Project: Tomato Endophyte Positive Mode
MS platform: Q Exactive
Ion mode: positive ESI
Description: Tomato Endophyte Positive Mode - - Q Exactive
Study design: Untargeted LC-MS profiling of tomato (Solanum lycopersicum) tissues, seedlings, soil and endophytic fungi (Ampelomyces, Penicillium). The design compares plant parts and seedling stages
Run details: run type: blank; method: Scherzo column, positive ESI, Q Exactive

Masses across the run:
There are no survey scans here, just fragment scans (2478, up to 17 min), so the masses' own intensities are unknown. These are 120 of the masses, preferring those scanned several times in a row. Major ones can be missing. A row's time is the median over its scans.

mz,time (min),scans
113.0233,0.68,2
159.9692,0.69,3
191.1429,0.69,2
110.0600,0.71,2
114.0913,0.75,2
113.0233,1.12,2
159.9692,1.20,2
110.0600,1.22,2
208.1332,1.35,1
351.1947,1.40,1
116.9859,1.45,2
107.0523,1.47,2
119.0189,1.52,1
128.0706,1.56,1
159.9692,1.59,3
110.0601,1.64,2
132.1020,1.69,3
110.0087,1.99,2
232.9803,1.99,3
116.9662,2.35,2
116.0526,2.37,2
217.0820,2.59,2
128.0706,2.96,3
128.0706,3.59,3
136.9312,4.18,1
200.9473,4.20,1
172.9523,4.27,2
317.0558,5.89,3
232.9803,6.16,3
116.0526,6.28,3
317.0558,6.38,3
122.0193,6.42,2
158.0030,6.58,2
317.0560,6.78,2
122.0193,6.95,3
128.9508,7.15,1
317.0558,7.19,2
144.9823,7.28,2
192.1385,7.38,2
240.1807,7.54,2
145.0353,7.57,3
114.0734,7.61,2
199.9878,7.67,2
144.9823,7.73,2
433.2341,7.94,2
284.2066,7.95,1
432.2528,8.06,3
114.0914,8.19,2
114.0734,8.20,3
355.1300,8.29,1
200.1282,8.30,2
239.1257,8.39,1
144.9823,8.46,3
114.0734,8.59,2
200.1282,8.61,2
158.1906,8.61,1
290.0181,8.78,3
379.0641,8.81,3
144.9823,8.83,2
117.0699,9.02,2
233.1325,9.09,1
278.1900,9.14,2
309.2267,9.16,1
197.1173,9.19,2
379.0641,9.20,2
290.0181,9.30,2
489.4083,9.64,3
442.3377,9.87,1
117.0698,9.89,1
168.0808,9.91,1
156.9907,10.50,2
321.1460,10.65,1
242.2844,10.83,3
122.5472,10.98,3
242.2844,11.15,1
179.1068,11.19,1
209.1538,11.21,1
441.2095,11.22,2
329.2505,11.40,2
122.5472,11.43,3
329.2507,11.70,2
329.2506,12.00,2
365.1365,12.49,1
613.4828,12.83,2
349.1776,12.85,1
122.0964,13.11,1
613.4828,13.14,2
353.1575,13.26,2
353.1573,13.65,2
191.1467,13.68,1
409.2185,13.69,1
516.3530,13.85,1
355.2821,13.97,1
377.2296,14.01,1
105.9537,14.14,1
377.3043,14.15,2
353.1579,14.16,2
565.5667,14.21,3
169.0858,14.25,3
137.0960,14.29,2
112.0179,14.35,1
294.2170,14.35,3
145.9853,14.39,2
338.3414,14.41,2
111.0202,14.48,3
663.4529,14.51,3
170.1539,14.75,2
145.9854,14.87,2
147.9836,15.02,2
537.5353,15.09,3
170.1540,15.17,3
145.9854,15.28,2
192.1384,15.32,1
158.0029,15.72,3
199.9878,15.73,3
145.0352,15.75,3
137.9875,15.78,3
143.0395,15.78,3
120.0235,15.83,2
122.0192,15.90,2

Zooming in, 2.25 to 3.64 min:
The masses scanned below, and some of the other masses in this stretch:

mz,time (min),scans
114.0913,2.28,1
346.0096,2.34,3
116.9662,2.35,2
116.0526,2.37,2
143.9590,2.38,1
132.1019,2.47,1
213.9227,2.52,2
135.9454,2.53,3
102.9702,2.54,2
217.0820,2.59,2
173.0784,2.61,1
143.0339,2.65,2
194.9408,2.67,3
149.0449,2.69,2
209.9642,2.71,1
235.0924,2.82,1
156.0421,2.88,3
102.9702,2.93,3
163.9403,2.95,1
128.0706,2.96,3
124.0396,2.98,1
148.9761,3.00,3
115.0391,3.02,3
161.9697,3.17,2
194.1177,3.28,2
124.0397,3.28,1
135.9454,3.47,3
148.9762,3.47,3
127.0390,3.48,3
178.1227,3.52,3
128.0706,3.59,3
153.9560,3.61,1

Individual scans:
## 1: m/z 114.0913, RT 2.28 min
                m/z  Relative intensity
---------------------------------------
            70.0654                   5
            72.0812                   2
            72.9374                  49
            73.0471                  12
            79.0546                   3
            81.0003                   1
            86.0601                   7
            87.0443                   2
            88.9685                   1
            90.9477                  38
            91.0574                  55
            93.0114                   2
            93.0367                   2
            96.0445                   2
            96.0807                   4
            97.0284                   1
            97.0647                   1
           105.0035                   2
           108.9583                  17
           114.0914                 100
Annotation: Neutral losses: C2H4 to 86.0601. Ion formula C6H12NO+; adduct and structure open. This ion alone may not settle the call. Some main peaks are unassigned, so the spectrum may be mixed.

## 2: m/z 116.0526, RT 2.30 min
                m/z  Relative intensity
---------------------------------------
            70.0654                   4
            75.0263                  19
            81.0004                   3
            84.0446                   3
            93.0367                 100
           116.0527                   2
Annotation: Likely aluminium adduct ion: AlC3H9N2O+.

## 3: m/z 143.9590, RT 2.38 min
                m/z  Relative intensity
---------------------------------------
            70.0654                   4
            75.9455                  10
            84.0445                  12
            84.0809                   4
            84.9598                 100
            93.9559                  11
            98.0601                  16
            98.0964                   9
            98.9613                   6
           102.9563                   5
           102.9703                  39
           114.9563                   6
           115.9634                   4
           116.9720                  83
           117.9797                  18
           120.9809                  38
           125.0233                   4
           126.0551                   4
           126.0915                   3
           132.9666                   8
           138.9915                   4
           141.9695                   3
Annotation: Reads as inorganic or metal-containing ion.

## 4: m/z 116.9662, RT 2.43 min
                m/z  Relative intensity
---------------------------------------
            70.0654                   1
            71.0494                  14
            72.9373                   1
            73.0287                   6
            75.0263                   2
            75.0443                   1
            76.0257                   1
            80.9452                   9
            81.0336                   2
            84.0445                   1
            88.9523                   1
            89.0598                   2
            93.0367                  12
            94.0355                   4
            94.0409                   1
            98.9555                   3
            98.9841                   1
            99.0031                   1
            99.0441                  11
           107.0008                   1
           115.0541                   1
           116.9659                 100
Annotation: Neutral losses: H2O to 98.9555, 2 H2O to 80.9452. No confident formula. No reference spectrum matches.

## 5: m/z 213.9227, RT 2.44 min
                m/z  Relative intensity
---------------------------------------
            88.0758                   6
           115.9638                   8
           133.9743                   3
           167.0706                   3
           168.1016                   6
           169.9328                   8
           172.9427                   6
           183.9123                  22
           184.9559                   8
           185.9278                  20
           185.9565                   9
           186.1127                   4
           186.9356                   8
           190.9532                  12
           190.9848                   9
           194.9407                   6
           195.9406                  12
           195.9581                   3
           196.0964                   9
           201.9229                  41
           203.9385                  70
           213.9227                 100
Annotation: Reads as inorganic or metal-containing ion.

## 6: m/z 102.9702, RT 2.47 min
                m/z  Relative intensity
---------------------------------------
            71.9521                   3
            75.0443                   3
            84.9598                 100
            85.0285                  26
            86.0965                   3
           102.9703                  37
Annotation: Neutral losses: H2O to 84.9598. No confident formula. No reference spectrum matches.

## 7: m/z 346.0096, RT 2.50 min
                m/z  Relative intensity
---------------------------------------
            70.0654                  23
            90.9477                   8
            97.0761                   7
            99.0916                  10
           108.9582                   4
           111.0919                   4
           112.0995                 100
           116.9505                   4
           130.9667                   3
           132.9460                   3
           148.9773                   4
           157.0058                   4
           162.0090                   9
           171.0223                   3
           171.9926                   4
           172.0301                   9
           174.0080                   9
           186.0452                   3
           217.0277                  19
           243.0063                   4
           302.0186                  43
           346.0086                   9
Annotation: Fragments with one fitting formula: 99.0916 C5H11N2+, 97.0761 C5H9N2+, 70.0654 C4H8N+. Commonly read as 70.0654 (proline immonium), though other structures fit. No confident formula. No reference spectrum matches.

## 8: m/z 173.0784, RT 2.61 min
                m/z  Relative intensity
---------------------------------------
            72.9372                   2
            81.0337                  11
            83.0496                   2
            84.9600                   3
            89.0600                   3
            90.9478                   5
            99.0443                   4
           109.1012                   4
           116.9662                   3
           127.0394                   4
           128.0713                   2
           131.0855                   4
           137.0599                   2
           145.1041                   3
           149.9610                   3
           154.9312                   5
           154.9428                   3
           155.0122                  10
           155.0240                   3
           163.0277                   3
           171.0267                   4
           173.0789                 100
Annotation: Fragments with one fitting formula: 127.0394 C6H7O3+, 99.0443 C5H7O2+, 89.0600 C4H9O2+. Commonly read as 89.0600 (polyethylene glycol unit), though other structures fit. No confident formula. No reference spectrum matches.

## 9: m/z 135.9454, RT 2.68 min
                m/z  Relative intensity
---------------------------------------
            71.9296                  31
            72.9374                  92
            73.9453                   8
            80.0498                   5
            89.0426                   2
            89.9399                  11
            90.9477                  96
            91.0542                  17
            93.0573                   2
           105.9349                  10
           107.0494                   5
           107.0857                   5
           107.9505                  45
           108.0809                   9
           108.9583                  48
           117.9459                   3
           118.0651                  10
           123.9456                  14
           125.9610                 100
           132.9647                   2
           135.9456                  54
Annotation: Reads as inorganic or metal-containing ion.

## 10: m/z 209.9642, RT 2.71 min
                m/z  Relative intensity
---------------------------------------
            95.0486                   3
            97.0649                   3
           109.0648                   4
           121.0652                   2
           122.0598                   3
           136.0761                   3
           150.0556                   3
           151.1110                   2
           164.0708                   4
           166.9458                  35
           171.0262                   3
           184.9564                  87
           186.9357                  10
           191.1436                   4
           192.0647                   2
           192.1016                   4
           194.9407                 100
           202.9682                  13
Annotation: Reads as inorganic or metal-containing ion.

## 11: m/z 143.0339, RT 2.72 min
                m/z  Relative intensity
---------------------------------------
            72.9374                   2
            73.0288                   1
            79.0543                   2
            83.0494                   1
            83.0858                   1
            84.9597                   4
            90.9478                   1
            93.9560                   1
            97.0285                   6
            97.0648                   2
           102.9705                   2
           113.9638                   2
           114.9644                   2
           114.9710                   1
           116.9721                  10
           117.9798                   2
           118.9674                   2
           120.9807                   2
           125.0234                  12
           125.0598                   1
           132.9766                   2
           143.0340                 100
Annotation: Neutral losses: H2O to 125.0234, CH2O2 to 97.0285. Ion C6H7O4+, likely [M+H]+ of C6H6O4; structure open.

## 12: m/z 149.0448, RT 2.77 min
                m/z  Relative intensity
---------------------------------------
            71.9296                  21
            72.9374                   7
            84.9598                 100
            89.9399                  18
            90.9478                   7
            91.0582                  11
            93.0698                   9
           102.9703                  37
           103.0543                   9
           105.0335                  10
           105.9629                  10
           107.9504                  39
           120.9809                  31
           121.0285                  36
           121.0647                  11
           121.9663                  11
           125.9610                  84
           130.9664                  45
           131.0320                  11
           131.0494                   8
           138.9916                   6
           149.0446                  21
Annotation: No confident formula. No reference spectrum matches.

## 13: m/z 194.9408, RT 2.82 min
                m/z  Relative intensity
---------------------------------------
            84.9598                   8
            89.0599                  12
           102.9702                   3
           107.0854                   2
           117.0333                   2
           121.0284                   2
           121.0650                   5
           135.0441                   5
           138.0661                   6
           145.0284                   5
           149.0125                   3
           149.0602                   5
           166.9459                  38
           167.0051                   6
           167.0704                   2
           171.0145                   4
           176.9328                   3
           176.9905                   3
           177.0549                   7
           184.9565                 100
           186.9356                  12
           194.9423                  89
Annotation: Neutral losses: CO to 166.9459. No confident formula. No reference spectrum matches.

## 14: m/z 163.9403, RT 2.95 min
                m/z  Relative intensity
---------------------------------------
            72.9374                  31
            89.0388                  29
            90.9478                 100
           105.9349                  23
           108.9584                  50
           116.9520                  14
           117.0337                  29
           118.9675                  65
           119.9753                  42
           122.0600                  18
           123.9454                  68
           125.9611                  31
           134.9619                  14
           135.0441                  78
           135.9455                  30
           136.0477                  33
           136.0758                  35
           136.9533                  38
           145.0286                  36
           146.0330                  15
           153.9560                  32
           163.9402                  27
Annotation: Reads as inorganic or metal-containing ion.

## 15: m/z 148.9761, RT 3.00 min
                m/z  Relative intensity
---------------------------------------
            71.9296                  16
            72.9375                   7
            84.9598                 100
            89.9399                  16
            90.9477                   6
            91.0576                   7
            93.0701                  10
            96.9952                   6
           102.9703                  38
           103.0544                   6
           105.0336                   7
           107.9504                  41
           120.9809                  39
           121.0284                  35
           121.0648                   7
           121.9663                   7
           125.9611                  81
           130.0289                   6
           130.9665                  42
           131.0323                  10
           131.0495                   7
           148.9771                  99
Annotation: Likely iron adduct ion: FeC2H7NO3+.

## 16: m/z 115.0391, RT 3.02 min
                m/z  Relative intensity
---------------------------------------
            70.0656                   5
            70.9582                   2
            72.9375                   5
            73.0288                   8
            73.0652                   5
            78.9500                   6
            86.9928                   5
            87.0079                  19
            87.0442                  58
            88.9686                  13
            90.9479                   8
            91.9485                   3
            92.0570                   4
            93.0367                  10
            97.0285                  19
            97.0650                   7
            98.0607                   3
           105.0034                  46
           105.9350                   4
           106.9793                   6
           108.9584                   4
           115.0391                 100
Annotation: Ion formula C5H7O3+; adduct and structure open.

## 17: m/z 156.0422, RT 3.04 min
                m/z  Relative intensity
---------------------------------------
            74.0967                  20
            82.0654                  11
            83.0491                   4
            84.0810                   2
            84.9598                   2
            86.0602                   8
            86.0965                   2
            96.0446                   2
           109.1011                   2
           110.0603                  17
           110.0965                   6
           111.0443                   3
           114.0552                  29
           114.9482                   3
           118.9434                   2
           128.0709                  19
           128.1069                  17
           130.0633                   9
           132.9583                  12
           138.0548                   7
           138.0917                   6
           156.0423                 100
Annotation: Fragments with one fitting formula: 111.0443 C6H7O2+, 83.0491 C5H7O+. No confident formula. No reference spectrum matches.

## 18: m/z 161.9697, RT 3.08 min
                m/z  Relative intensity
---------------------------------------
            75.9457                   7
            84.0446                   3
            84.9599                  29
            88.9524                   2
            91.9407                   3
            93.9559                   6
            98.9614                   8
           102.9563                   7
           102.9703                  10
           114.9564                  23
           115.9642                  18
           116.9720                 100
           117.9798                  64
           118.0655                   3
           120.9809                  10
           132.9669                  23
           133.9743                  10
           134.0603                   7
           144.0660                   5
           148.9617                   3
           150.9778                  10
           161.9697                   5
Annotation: Reads as inorganic or metal-containing ion.

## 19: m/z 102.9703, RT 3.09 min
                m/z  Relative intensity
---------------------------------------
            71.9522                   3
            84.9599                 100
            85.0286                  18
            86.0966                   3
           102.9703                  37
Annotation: Reads as inorganic or metal-containing ion.

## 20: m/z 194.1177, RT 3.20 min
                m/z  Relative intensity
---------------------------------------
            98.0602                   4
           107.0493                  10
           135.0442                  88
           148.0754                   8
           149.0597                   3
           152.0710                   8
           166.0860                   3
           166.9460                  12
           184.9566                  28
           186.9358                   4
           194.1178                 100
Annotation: Ion formula C11H16NO2+; adduct and structure open.

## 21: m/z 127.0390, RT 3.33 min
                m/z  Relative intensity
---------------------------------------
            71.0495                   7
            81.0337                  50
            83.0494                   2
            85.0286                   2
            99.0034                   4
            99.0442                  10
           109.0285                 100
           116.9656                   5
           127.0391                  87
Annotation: Ion formula C6H7O3+; adduct and structure open.

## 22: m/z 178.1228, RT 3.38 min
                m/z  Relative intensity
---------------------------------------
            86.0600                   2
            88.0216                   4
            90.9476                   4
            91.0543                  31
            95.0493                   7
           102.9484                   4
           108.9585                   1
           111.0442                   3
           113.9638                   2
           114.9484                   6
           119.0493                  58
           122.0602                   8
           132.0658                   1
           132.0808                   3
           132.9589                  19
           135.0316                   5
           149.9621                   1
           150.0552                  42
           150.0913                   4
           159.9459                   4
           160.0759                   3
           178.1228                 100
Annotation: Ion formula C11H16NO+; adduct and structure open.
Chance of each structure for C11H16NO [M]+:
  [(E)-2-(4-hydroxyphenyl)ethenyl]-trimethylazanium, C[N+](C)(C)C=Cc1ccc(O)cc1: 12%
  trimethyl(phenacyl)azanium, C[N+](C)(C)CC(=O)c1ccccc1: 10%
  trimethyl-(4-methylbenzoyl)azanium, Cc1ccc(C(=O)[N+](C)(C)C)cc1: 6%
  (2-formylphenyl)methyl-trimethylazanium, C[N+](C)(C)Cc1ccccc1C=O: 5%
  other: 67%

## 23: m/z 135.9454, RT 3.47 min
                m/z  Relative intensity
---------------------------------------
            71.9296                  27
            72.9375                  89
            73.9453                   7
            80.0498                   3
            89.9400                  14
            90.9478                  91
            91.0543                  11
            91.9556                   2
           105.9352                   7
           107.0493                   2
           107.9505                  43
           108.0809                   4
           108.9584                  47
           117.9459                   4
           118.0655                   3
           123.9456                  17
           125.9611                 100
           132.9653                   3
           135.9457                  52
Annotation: Reads as inorganic or metal-containing ion.

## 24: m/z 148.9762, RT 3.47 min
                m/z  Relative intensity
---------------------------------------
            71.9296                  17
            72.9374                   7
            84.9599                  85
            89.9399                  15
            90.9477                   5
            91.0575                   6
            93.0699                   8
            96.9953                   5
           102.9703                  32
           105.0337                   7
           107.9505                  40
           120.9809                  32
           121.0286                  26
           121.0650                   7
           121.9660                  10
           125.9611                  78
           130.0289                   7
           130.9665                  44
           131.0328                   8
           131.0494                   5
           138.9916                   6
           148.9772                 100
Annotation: Likely iron adduct ion: FeC2H7NO3+.

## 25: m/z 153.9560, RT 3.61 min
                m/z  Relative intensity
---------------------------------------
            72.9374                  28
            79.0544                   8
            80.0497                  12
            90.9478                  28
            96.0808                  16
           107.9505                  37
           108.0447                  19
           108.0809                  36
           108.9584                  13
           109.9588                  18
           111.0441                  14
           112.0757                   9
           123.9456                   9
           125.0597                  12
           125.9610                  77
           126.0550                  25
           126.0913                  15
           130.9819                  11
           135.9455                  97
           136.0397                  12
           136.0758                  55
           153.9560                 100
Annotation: Likely iron adduct ion: FeCH6O5+.

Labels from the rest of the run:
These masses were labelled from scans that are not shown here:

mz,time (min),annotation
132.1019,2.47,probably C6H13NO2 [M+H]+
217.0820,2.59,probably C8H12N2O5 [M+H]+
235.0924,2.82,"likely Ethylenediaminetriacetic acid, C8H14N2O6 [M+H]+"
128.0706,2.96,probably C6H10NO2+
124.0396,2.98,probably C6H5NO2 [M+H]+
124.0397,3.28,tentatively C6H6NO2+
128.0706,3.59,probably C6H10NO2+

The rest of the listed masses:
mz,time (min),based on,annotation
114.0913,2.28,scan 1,probably C6H12NO+ (the spectrum may be mixed)
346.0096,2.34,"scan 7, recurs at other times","unknown (perhaps background, or a peak's tail)"
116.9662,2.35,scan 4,unknown
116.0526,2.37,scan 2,probably an aluminium adduct ion
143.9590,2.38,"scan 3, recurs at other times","probably an inorganic or metal-containing ion (perhaps background, or a peak's tail)"
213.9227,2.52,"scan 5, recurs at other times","probably an inorganic or metal-containing ion (perhaps background, or a peak's tail)"
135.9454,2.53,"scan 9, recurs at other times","probably an inorganic or metal-containing ion (perhaps background, or a peak's tail)"
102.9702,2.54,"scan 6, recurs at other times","unknown (perhaps background, or a peak's tail)"
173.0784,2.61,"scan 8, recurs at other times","unknown (perhaps background, or a peak's tail)"
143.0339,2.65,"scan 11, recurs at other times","probably C6H6O4 [M+H]+ (perhaps background, or a peak's tail)"
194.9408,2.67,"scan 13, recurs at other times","unknown (perhaps background, or a peak's tail)"
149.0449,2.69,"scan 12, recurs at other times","unknown (perhaps background, or a peak's tail)"
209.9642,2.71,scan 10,probably an inorganic or metal-containing ion
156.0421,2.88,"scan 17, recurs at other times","unknown (perhaps background, or a peak's tail)"
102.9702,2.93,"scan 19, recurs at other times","probably an inorganic or metal-containing ion (perhaps background, or a peak's tail)"
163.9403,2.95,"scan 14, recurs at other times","probably an inorganic or metal-containing ion (perhaps background, or a peak's tail)"
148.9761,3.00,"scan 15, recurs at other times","probably an iron adduct ion (perhaps background, or a peak's tail)"
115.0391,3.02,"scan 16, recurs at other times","C5H7O3+ (perhaps background, or a peak's tail)"
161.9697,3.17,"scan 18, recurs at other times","probably an inorganic or metal-containing ion (perhaps background, or a peak's tail)"
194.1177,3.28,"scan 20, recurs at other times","C11H16NO2+ (perhaps background, or a peak's tail)"
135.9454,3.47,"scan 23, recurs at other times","probably an inorganic or metal-containing ion (perhaps background, or a peak's tail)"
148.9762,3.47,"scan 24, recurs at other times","probably an iron adduct ion (perhaps background, or a peak's tail)"
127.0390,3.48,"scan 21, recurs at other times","C6H7O3+ (perhaps background, or a peak's tail)"
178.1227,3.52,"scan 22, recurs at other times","C11H16NO+ (perhaps background, or a peak's tail)"
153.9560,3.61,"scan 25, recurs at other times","probably an iron adduct ion (perhaps background, or a peak's tail)"